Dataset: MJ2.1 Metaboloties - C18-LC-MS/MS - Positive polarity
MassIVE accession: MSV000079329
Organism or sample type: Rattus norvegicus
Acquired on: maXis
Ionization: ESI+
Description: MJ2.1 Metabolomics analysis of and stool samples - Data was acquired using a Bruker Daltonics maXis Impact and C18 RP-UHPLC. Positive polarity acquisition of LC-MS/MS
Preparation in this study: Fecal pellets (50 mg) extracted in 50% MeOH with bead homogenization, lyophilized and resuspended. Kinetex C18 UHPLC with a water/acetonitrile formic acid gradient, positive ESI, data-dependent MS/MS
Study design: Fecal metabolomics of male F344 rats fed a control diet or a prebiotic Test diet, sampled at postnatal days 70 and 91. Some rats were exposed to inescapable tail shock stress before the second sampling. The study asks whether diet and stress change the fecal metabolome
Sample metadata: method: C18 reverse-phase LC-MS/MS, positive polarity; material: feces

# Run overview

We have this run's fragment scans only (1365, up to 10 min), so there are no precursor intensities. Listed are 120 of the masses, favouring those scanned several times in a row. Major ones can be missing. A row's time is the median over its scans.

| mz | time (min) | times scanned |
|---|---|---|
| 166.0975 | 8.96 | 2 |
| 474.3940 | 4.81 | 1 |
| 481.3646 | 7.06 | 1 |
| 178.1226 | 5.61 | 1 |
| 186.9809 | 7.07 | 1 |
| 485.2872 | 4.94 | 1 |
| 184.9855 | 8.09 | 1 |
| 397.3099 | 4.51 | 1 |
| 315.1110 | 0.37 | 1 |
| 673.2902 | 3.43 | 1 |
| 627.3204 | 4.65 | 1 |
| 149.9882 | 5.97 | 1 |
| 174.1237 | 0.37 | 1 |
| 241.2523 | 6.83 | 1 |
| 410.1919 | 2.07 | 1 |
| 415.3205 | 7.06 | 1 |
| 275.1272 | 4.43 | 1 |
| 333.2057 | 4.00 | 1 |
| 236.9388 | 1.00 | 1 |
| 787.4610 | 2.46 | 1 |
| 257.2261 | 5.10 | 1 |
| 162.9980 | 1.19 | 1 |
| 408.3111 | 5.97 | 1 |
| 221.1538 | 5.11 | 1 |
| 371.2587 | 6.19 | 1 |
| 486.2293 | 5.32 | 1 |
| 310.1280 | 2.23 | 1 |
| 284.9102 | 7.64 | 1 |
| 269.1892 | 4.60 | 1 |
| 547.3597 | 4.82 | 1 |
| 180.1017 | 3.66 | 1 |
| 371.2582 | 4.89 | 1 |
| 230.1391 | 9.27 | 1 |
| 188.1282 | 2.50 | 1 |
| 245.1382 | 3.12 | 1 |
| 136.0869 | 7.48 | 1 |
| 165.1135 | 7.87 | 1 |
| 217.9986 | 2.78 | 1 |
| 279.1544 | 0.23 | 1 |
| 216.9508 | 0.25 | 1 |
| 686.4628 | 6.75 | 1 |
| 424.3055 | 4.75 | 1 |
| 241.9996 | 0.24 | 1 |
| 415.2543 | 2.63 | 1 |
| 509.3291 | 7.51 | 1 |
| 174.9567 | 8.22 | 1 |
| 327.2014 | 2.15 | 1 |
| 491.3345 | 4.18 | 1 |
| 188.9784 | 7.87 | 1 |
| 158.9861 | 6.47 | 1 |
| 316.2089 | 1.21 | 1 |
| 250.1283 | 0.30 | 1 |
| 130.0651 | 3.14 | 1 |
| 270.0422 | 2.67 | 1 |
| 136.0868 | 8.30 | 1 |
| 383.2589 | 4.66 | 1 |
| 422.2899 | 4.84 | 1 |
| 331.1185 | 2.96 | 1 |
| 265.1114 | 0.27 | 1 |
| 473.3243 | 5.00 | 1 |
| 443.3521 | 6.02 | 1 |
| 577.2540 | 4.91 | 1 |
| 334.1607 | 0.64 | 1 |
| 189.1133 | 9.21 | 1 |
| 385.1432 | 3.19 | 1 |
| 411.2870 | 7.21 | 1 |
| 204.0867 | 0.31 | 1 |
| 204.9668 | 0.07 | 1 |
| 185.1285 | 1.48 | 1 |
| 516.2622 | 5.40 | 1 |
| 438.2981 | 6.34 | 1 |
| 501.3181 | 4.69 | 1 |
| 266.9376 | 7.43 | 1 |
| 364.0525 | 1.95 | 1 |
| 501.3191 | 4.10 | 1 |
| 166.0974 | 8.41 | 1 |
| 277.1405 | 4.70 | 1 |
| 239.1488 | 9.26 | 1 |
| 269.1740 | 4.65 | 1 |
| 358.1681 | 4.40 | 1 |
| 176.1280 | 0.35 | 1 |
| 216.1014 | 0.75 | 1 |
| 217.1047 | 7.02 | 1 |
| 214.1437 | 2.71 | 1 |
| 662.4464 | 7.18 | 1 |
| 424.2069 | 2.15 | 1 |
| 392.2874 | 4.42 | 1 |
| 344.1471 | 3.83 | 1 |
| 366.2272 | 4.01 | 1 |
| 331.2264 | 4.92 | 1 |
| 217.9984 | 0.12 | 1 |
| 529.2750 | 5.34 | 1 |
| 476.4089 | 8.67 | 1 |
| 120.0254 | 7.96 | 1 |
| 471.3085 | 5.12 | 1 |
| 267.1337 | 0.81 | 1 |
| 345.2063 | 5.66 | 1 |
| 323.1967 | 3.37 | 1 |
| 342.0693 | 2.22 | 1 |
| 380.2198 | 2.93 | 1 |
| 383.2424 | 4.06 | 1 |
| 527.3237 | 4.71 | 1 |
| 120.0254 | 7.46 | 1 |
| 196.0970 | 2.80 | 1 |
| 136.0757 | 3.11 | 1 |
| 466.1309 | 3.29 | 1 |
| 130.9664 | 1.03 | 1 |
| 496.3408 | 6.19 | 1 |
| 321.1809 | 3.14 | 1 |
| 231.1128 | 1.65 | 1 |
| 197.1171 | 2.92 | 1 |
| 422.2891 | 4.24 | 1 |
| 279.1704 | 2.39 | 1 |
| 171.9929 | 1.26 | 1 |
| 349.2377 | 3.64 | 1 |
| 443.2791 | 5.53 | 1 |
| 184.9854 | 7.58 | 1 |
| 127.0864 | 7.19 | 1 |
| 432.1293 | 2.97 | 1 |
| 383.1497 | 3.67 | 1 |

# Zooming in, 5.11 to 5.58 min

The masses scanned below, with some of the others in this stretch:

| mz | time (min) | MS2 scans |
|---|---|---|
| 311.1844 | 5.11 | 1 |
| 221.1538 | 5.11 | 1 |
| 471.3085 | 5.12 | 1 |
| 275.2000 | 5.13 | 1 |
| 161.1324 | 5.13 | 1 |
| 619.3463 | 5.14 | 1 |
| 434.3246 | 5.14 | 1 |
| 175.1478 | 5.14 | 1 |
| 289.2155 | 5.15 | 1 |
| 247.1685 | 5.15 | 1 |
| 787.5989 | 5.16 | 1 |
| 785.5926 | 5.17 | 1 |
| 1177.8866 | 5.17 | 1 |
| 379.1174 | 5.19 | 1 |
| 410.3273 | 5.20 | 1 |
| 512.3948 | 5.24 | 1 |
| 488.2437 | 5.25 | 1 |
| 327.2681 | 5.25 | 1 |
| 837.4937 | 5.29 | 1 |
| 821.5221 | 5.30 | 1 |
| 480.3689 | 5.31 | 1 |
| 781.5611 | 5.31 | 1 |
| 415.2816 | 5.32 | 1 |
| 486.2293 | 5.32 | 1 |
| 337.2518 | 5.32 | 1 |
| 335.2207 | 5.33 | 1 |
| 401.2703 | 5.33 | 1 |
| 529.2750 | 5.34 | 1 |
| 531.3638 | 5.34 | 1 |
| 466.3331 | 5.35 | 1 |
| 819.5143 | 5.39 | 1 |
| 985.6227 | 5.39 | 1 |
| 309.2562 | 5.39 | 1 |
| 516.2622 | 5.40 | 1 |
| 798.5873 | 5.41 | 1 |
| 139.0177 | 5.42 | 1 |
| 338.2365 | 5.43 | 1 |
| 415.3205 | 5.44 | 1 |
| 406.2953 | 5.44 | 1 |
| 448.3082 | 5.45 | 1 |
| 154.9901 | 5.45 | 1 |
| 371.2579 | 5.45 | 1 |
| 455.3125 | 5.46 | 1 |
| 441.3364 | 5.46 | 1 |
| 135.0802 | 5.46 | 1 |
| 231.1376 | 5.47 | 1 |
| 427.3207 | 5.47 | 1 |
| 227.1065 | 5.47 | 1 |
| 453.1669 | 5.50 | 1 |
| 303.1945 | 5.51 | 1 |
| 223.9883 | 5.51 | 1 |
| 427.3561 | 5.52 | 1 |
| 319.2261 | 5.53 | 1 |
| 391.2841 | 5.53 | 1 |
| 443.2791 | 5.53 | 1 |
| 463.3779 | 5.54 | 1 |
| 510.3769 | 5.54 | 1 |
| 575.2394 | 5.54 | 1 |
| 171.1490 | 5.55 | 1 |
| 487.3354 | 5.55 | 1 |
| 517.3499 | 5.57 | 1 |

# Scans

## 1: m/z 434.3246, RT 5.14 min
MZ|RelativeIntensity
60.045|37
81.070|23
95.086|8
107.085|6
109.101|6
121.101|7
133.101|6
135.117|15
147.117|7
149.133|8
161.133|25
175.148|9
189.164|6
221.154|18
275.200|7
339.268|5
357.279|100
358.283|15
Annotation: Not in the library, but it fragments like a known compound (CC(C)C(NC1CCC2(C)C(C1)CC(O)C1C2CCC2(C)C(C(C)CCC(=O)O)CCC12)C(=O)O) offset by -58.0419 = -C3H6O. Ion C26H44NO4+, neutral C26H43NO4. The link is tentative.
Peak formulas, by exact mass: 357.279: C24H37O2+ (loss of C2H7NO2); 339.268: C24H35O+; 275.200: C18H27O2+ (loss of C8H17NO2); 221.154: C14H21O2+; 189.164: C14H21+; 175.148: C13H19+; 161.133: C12H17+; 149.133: C11H17+; 147.117: C11H15+; 135.117: C10H15+; 133.101: C10H13+; 121.101: C9H13+; 109.101: C8H13+; 107.085: C8H11+; 95.086: C7H11+; 81.070: C6H9+; 60.045: C2H6NO+

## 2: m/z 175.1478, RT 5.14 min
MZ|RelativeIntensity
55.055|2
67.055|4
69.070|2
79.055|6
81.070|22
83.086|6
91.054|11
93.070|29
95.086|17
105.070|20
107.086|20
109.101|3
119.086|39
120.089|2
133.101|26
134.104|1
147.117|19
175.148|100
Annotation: Ion formula C13H19+; adduct and structure open.
Peak formulas, by exact mass: 175.148: C13H19+ precursor; 147.117: C11H15+ (loss of C2H4); 133.101: C10H13+ (loss of C3H6); 119.086: C9H11+ (loss of C4H8); 109.101: C8H13+ (loss of C5H6); 107.086: C8H11+ (loss of C5H8); 105.070: C8H9+ (loss of C5H10); 95.086: C7H11+ (loss of C6H8); 93.070: C7H9+ (loss of C6H10); 91.054: C7H7+ (loss of C6H12); 83.086: C6H11+ (loss of C7H8); 81.070: C6H9+ (loss of C7H10); 79.055: C6H7+ (loss of C7H12); 69.070: C5H9+ (loss of C8H10); 67.055: C5H7+ (loss of C8H12); 55.055: C4H7+ (loss of C9H12)

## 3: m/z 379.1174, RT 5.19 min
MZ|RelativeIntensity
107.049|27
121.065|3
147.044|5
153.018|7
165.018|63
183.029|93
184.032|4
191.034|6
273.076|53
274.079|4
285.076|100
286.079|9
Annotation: Ion formula C22H19O6+; adduct and structure open. Likely class: Diarylheptanoids.
Peak formulas, by exact mass: 285.076: C16H13O5+ (loss of C6H6O); 273.076: C15H13O5+ (loss of C7H6O); 191.034: C10H7O4+ (loss of C12H12O2); 183.029: C8H7O5+ (loss of C14H12O); 165.018: C8H5O4+; 153.018: C7H5O4+; 147.044: C9H7O2+; 107.049: C7H7O+

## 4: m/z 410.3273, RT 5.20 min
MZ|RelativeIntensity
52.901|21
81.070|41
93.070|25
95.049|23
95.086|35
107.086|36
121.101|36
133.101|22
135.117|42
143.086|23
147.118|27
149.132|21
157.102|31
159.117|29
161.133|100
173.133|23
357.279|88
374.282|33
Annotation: Ion formula C24H44NO4+; adduct and structure open. Likely class: Steroids and steroid derivatives.
Peak formulas, by exact mass: 374.282: C24H38O3+•; 357.279: C24H37O2+ (loss of 2 H2O + NH3); 173.133: C13H17+; 161.133: C12H17+; 159.117: C12H15+; 157.102: C12H13+; 149.132: C11H17+; 147.118: C11H15+; 143.086: C11H11+; 135.117: C10H15+; 133.101: C10H13+; 121.101: C9H13+; 107.086: C8H11+; 95.086: C7H11+; 95.049: C6H7O+; 93.070: C7H9+; 81.070: C6H9+

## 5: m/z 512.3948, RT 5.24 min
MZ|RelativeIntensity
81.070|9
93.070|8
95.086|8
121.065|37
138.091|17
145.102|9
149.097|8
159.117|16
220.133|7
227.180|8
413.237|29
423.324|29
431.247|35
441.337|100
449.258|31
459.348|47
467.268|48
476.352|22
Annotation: C29H54NO6+; most likely C29H50O6 as [M+NH4]+. No structure assigned. Likely class: Steroids and steroid derivatives.
Peak formulas, by exact mass: 476.352: C29H48O5+•; 459.348: C29H47O4+ (loss of 2 H2O + NH3); 441.337: C29H45O3+; 423.324: C29H43O2+; 227.180: C17H23+; 220.133: C13H18NO2+; 159.117: C12H15+; 149.097: C10H13O+; 145.102: C11H13+; 121.065: C8H9O+; 95.086: C7H11+; 93.070: C7H9+; 81.070: C6H9+

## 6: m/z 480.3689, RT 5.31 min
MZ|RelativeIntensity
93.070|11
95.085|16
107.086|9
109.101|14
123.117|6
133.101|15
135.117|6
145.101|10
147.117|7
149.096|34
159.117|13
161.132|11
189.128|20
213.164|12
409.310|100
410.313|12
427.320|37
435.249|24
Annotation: C28H50NO5+; most likely C28H46O5 as [M+NH4]+. No structure assigned. Likely class: Steroids and steroid derivatives.
Possible structures for C28H46O5 [M+NH4]+ (probability): 0.12 CC(C=CC(C)C1CCC2C3C(O)CC4CC(O)CCC4(C)C3CC(O)C12C)C(C)C(=O)O; 0.05 CC(=CCCC(C)C1CCC2C3C(O)CC4CC(O)CC(C)C4(C)C3CC(O)C12C)C(=O)O; 0.05 Methyl-3,7,12-trihydroxycholest-24-ene-26-oate, COC(=O)C(C)=CCCC(C)C1CCC2C3C(O)CC4CC(O)CCC4(C)C3CC(O)C12C; 0.03 CC(C)C(C=CC(C)C1CCC2C3C(O)CC4CC(O)CCC4(C)C3CC(O)C12C)C(=O)O; 0.75 none of these
Peak formulas, by exact mass: 427.320: C28H43O3+ (loss of 2 H2O + NH3); 409.310: C28H41O2+; 213.164: C16H21+; 189.128: C13H17O+; 161.132: C12H17+; 159.117: C12H15+; 149.096: C10H13O+; 147.117: C11H15+; 145.101: C11H13+; 135.117: C10H15+; 133.101: C10H13+; 123.117: C9H15+; 109.101: C8H13+; 107.086: C8H11+; 95.085: C7H11+; 93.070: C7H9+

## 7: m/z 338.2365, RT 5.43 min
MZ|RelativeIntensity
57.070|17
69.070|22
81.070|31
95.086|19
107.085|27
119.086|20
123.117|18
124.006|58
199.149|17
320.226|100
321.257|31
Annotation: Neutral losses: H2O to 320.226. By mass alone: 123.117 C9H15+, 119.086 C9H11+, 107.085 C8H11+, 95.086 C7H11+, 81.070 C6H9+, 69.070 C5H9+, 57.070 C4H9+. Tentative formulas, best first: C16H36NO4S+ 0.10. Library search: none.

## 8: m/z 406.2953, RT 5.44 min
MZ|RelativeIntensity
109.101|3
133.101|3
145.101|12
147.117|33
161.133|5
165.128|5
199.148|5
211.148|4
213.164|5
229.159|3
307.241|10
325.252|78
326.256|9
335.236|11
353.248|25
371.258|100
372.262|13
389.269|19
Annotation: Ion formula C24H40NO4+; adduct and structure open. Likely class: Steroids and steroid derivatives.
Peak formulas, by exact mass: 389.269: C24H37O4+ (loss of NH3); 371.258: C24H35O3+ (loss of H2O + NH3); 353.248: C24H33O2+ (loss of 2 H2O + NH3); 335.236: C24H31O+; 325.252: C23H33O+; 307.241: C23H31+; 213.164: C16H21+ (loss of C8H19NO4); 211.148: C16H19+; 199.148: C15H19+; 165.128: C11H17O+; 161.133: C12H17+; 147.117: C11H15+; 145.101: C11H13+

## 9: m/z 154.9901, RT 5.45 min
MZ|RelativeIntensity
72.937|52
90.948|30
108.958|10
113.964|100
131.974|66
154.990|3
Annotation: Likely inorganic or metal-containing ion.

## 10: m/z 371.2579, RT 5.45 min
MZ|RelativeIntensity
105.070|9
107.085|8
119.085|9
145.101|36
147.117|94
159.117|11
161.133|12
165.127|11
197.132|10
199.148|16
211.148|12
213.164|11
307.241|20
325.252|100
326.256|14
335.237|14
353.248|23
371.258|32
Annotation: Ion formula C24H35O3+; adduct and structure open. Likely class: Steroids and steroid derivatives.
Peak formulas, by exact mass: 371.258: C24H35O3+ precursor; 353.248: C24H33O2+ (loss of H2O); 335.237: C24H31O+ (loss of 2 H2O); 325.252: C23H33O+ (loss of CH2O2); 307.241: C23H31+ (loss of CH2O2 + H2O); 213.164: C16H21+ (loss of C8H14O3); 211.148: C16H19+ (loss of C8H16O3); 199.148: C15H19+ (loss of C9H16O3); 197.132: C15H17+ (loss of C9H18O3); 165.127: C11H17O+; 161.133: C12H17+; 159.117: C12H15+; 147.117: C11H15+; 145.101: C11H13+; 119.085: C9H11+; 107.085: C8H11+; 105.070: C8H9+

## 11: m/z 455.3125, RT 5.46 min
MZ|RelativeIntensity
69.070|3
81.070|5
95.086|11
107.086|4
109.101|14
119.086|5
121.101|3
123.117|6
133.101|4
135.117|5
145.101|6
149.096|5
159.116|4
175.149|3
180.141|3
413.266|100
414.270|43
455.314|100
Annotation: Best ion formula, uncertain: C27H44NaO4+. This scan alone may not settle the call.
Peak formulas, by exact mass: 455.314: C27H44NaO4+ precursor; 413.266: C24H38NaO4+ (loss of C3H6); 149.096: C10H13O+; 145.101: C11H13+; 135.117: C10H15+; 133.101: C10H13+; 123.117: C9H15+; 119.086: C9H11+; 109.101: C8H13+; 95.086: C7H11+; 81.070: C6H9+

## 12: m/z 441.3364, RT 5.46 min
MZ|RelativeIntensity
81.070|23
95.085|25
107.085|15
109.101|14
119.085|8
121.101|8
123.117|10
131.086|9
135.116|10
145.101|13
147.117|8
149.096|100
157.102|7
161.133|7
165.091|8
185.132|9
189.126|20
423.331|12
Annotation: Ion formula C29H45O3+; adduct and structure open.
Possible structures (probability): 0.10 13'-hydroxy-alpha-tocotrienol, CC(=CCCC(C)=CCCC(C)=CCCC1(C)CCc2c(C)c(O)c(C)c(C)c2O1)CO as [M+H]+; 0.06 CC(C)C1=C2C3CCC4C(C)(CCC5C(C)(C)C(O)CCC54C)C3CCC2(C=O)CC1=O as [M+H]+; 0.04 CC(=CCCC(C)=CCCC(C)=CCCC(C)(O)CCc1c(C)c(O)c(C)c(C)c1O)CO as [M+H-H2O]+; 0.03 CC1C(=O)CCC2C3(C)CCC4CC5CC(C)(C)CCC5(C)CC4(C)C3C(=O)CC12C=O as [M+H]+; 0.77 none of these
Peak formulas, by exact mass: 185.132: C14H17+; 165.091: C10H13O2+; 161.133: C12H17+; 157.102: C12H13+; 149.096: C10H13O+; 147.117: C11H15+; 145.101: C11H13+; 135.116: C10H15+; 131.086: C10H11+; 123.117: C9H15+; 121.101: C9H13+; 119.085: C9H11+; 109.101: C8H13+; 107.085: C8H11+; 95.085: C7H11+; 81.070: C6H9+

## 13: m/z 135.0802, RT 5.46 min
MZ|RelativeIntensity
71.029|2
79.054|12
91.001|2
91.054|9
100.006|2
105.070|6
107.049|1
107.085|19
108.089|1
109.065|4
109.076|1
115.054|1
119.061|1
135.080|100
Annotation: Ion formula C9H11O+; adduct and structure open. Likely class: Benzene and substituted derivatives.
Peak formulas, by exact mass: 135.080: C9H11O+ precursor; 109.065: C7H9O+ (loss of C2H2); 107.085: C8H11+ (loss of CO); 107.049: C7H7O+ (loss of C2H4); 105.070: C8H9+ (loss of CH2O); 91.054: C7H7+ (loss of C2H4O); 79.054: C6H7+ (loss of C3H4O)

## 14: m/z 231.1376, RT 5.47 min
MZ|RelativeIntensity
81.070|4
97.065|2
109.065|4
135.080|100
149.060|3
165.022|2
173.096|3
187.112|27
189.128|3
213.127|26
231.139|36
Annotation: Ion formula C15H19O2+; adduct and structure open.
Possible structures for C15H20O3 [M+H-H2O]+ (probability): 0.16 Cc1ccc2c(c1C)OC(C)(CCC(=O)O)CC2; 0.84 none of these
Peak formulas, by exact mass: 231.139: C15H19O2+ precursor; 213.127: C15H17O+ (loss of H2O); 187.112: C13H15O+ (loss of C2H4O); 135.080: C9H11O+ (loss of C6H8O)

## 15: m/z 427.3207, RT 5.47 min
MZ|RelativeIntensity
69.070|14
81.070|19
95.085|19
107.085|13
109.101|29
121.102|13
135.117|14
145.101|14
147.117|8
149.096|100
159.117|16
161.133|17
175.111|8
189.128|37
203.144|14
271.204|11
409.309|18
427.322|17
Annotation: Ion formula C28H43O3+; adduct and structure open.
Peak formulas, by exact mass: 427.322: C28H43O3+ precursor; 409.309: C28H41O2+ (loss of H2O); 271.204: C19H27O+ (loss of C9H16O2); 203.144: C14H19O+; 189.128: C13H17O+; 175.111: C12H15O+; 161.133: C12H17+; 159.117: C12H15+; 149.096: C10H13O+; 147.117: C11H15+; 145.101: C11H13+; 135.117: C10H15+; 121.102: C9H13+; 109.101: C8H13+; 107.085: C8H11+; 95.085: C7H11+; 81.070: C6H9+; 69.070: C5H9+

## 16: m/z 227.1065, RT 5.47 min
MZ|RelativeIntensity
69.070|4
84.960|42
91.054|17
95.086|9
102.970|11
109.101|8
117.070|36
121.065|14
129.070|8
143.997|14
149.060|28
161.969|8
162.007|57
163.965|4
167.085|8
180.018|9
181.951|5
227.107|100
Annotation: Ion formula C15H15O2+; adduct and structure open.

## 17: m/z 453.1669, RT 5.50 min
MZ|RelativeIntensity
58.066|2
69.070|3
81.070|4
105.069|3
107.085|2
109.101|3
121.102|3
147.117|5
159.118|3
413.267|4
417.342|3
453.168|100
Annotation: Best ion formula, uncertain: C24H30KO6+. This scan alone may not settle the call.
Peak formulas, by exact mass: 453.168: C24H30KO6+ precursor; 159.118: C12H15+; 147.117: C11H15+; 121.102: C9H13+; 109.101: C8H13+; 107.085: C8H11+; 105.069: C8H9+; 81.070: C6H9+; 69.070: C5H9+

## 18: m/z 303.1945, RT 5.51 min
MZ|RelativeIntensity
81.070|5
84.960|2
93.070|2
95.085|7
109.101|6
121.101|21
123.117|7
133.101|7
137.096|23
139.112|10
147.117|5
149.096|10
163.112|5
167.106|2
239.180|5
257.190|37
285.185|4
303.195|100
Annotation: Ion formula C19H27O3+; adduct and structure open. Likely class: Prenol lipids.
Peak formulas, by exact mass: 303.195: C19H27O3+ precursor; 285.185: C19H25O2+ (loss of H2O); 257.190: C18H25O+ (loss of CH2O2); 239.180: C18H23+ (loss of CH2O2 + H2O); 167.106: C10H15O2+ (loss of C9H12O); 163.112: C11H15O+ (loss of C8H12O2); 149.096: C10H13O+ (loss of C9H14O2); 147.117: C11H15+ (loss of C8H12O3); 139.112: C9H15O+ (loss of C10H12O2); 137.096: C9H13O+ (loss of C10H14O2); 133.101: C10H13+ (loss of C9H14O3); 123.117: C9H15+ (loss of C10H12O3); 121.101: C9H13+ (loss of C10H14O3); 109.101: C8H13+ (loss of C11H14O3); 95.085: C7H11+; 93.070: C7H9+; 81.070: C6H9+

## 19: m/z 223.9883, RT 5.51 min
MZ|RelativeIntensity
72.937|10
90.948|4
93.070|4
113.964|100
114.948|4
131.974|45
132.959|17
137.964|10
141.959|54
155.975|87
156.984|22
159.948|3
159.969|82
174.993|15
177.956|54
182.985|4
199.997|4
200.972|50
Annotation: Likely inorganic or metal-containing ion.

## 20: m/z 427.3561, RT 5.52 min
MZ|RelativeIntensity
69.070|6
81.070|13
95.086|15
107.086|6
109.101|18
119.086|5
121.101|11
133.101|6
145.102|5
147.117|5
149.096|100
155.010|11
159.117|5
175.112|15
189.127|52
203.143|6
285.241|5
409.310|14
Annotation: C29H47O2+; most likely C29H46O2 as [M+H]+. No structure assigned. Likely class: Prenol lipids.
Possible structures for C29H46O2 [M+H]+ (probability): 0.14 CC(C)=CCCC(C)=CCCC(C)CCCC1(C)CCc2c(C)c(O)c(C)c(C)c2O1; 0.09 CC(=CCCC1(C)CCc2c(C)cc(C)c(C)c2O1)CCC=C(C)CCCC(C)CO (in silico); 0.77 none of these
Peak formulas, by exact mass: 203.143: C14H19O+; 189.127: C13H17O+; 175.112: C12H15O+; 159.117: C12H15+; 149.096: C10H13O+; 147.117: C11H15+; 145.102: C11H13+; 133.101: C10H13+; 121.101: C9H13+; 119.086: C9H11+; 109.101: C8H13+; 107.086: C8H11+; 95.086: C7H11+; 81.070: C6H9+; 69.070: C5H9+

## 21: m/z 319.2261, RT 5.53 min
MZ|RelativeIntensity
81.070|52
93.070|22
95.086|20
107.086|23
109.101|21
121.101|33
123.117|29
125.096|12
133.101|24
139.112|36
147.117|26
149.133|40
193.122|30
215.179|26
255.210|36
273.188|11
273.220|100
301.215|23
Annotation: Ion formula C20H31O3+; adduct and structure open. Likely class: Prenol lipids.
Peak formulas, by exact mass: 301.215: C20H29O2+ (loss of H2O); 273.220: C19H29O+ (loss of CH2O2); 255.210: C19H27+ (loss of CH2O2 + H2O); 215.179: C16H23+ (loss of C4H8O3); 193.122: C12H17O2+ (loss of C8H14O); 149.133: C11H17+ (loss of C9H14O3); 147.117: C11H15+ (loss of C9H16O3); 139.112: C9H15O+ (loss of C11H16O2); 133.101: C10H13+ (loss of C10H18O3); 125.096: C8H13O+ (loss of C12H18O2); 123.117: C9H15+ (loss of C11H16O3); 121.101: C9H13+ (loss of C11H18O3); 109.101: C8H13+; 107.086: C8H11+; 95.086: C7H11+; 93.070: C7H9+; 81.070: C6H9+

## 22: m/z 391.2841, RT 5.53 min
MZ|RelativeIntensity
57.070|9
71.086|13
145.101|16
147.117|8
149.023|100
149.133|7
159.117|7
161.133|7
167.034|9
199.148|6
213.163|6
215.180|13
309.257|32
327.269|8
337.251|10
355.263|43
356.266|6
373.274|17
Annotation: Likely 12-Ketolithocholic acid, CC(CCC(=O)O)C1CCC2C3CCC4CC(O)CCC4(C)C3CC(=O)C12C or a close isomer (C24H38O4, [M+H]+). Likely class: Steroids and steroid derivatives.
Possible structures for C24H38O4 [M+H]+ (probability): 0.22 12-Ketolithocholic acid, CC(CCC(=O)O)C1CCC2C3CCC4CC(O)CCC4(C)C3CC(=O)C12C; 0.12 3beta-Hydroxy-11-oxo-5beta-cholan-24-oic Acid, CC(CCC(=O)O)C1CCC2C3CCC4CC(O)CCC4(C)C3C(=O)CC12C; 0.06 3alpha,7beta-Dihydroxy-5beta-chol-22-en-24-oic Acid, CC(C=CC(=O)O)C1CCC2C3C(O)CC4CC(O)CCC4(C)C3CCC12C; 0.05 7beta-Hydroxy-12-oxo-5beta-cholan-24-oic Acid, CC(CCC(=O)O)C1CCC2C3C(O)CC4CCCCC4(C)C3CC(=O)C12C; 0.55 none of these
Peak formulas, by exact mass: 373.274: C24H37O3+ (loss of H2O); 355.263: C24H35O2+ (loss of 2 H2O); 337.251: C24H33O+ (loss of 3 H2O); 327.269: C23H35O+ (loss of CH2O2 + H2O); 309.257: C23H33+; 215.180: C16H23+ (loss of C8H16O4); 213.163: C16H21+ (loss of C8H18O4); 199.148: C15H19+ (loss of C9H20O4); 167.034: C8H7O4+; 161.133: C12H17+; 159.117: C12H15+; 149.133: C11H17+; 149.023: C8H5O3+; 147.117: C11H15+; 145.101: C11H13+; 71.086: C5H11+; 57.070: C4H9+

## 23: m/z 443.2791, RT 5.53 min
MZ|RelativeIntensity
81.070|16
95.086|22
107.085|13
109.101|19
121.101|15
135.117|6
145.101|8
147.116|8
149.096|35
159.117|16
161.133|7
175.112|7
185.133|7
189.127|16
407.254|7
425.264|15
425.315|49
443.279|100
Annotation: Ion formula C27H39O5+; adduct and structure open.
Possible structures for C27H38O5 [M+H]+ (probability): 0.10 CCC(=O)OC1CCC2(C)C(CCC3C2CCC2(C)C(c4ccc(=O)oc4)CCC32O)C1; 0.90 none of these
Peak formulas, by exact mass: 443.279: C27H39O5+ precursor; 189.127: C13H17O+; 185.133: C14H17+; 175.112: C12H15O+; 161.133: C12H17+; 159.117: C12H15+; 149.096: C10H13O+; 147.116: C11H15+; 145.101: C11H13+; 135.117: C10H15+; 121.101: C9H13+; 109.101: C8H13+; 107.085: C8H11+; 95.086: C7H11+; 81.070: C6H9+

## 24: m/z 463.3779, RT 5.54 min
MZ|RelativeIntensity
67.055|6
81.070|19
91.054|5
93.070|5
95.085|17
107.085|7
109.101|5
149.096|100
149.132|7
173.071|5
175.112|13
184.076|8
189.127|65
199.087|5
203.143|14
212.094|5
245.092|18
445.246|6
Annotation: C29H51O4+; most likely C29H50O4 as [M+H]+. No structure assigned.
Peak formulas, by exact mass: 203.143: C14H19O+; 189.127: C13H17O+; 175.112: C12H15O+; 149.132: C11H17+; 149.096: C10H13O+; 109.101: C8H13+; 107.085: C8H11+; 95.085: C7H11+; 93.070: C7H9+; 91.054: C7H7+; 81.070: C6H9+; 67.055: C5H7+

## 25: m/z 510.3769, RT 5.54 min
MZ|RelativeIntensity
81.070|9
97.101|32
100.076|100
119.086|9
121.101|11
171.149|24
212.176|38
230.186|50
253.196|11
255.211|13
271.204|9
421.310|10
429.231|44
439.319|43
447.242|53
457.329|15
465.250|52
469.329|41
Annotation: Best ion formula, uncertain: C29H52NO6+.

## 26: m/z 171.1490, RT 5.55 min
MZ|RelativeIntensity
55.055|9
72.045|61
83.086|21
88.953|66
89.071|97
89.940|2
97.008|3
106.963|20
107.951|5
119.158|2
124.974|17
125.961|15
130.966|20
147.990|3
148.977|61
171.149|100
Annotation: Ion formula C9H19N2O+; adduct and structure open.

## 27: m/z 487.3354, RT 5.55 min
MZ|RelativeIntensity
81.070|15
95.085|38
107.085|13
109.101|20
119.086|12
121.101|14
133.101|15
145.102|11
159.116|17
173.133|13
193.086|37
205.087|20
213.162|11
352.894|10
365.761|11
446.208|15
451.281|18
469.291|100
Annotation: By mass alone: 173.133 C13H17+, 159.116 C12H15+, 145.102 C11H13+, 133.101 C10H13+, 121.101 C9H13+, 119.086 C9H11+, 109.101 C8H13+, 107.085 C8H11+, 95.085 C7H11+, 81.070 C6H9+. No confident formula. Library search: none.

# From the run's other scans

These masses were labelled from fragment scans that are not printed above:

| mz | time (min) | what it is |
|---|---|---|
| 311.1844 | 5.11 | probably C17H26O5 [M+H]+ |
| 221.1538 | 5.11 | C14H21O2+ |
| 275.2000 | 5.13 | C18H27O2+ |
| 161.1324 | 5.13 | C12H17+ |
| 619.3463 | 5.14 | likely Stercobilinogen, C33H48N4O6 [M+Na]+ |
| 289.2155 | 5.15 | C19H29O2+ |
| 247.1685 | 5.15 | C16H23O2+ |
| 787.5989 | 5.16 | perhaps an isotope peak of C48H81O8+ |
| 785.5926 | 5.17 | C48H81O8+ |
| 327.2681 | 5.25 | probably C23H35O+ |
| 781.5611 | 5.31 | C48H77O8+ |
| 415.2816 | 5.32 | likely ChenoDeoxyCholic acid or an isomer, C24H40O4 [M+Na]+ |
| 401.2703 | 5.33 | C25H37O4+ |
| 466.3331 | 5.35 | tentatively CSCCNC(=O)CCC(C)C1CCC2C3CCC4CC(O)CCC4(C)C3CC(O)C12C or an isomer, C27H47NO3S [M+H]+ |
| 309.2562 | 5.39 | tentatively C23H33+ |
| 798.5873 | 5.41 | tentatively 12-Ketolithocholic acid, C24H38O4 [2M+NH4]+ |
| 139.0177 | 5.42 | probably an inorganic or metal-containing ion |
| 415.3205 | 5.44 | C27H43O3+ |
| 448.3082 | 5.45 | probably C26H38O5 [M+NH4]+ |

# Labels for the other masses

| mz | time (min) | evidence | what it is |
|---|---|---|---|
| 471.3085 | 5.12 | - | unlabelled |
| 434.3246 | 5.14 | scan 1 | C26H44NO4+ |
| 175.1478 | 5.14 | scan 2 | C13H19+ |
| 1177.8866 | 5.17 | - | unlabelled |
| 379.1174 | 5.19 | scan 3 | C22H19O6+ |
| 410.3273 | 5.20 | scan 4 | C24H44NO4+ |
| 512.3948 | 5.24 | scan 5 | probably C29H50O6 [M+NH4]+ |
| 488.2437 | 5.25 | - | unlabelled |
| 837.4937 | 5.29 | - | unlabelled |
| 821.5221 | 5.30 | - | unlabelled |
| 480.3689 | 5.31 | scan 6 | probably C28H46O5 [M+NH4]+ |
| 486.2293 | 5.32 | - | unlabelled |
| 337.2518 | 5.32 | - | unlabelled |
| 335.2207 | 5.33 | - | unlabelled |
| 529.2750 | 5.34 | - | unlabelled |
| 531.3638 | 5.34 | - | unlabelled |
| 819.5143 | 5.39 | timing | probably [2M+K]+ of the molecule that gives 798.5873 (tentatively 12-Ketolithocholic acid) |
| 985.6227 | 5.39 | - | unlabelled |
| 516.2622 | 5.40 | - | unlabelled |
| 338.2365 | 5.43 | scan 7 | unlabelled |
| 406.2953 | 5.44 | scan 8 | C24H40NO4+ |
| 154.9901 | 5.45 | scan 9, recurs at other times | probably an inorganic or metal-containing ion (perhaps background, or a peak's tail) |
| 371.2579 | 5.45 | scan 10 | C24H35O3+ |
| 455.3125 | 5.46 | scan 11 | tentatively C27H44NaO4+ |
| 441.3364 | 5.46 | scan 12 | C29H45O3+ |
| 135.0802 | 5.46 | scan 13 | C9H11O+ |
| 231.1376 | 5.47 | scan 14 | C15H19O2+ |
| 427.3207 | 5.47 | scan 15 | C28H43O3+ |
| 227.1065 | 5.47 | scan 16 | probably C15H15O2+ |
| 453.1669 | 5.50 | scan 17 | tentatively C24H30KO6+ |
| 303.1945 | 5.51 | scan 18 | C19H27O3+ |
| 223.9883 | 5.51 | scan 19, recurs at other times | probably an inorganic or metal-containing ion (perhaps background, or a peak's tail) |
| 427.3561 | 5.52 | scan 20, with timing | probably [M+H-2H2O]+ of the molecule that gives 463.3779 (C29H50O4) |
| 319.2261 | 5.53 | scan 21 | C20H31O3+ |
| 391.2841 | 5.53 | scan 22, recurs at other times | likely 12-Ketolithocholic acid or an isomer, C24H38O4 [M+H]+ (perhaps background, or a peak's tail) |
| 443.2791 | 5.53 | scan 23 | C27H39O5+ |
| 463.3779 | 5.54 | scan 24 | probably C29H50O4 [M+H]+ |
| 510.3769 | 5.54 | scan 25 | tentatively C29H52NO6+ |
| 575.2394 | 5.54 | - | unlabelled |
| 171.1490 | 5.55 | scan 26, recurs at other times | probably C9H19N2O+ (perhaps background, or a peak's tail) |
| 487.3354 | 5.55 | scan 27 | unlabelled |
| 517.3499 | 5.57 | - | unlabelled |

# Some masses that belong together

- At 5.41 min, 2 masses probably come from one molecule, tentatively 12-Ketolithocholic acid (C24H38O4): 798.5873 [2M+NH4]+ and 819.5143 [2M+K]+.
- At 5.54 min, 2 masses probably come from one molecule, C29H50O4: 463.3779 [M+H]+ and 427.3561 [M+H-2H2O]+.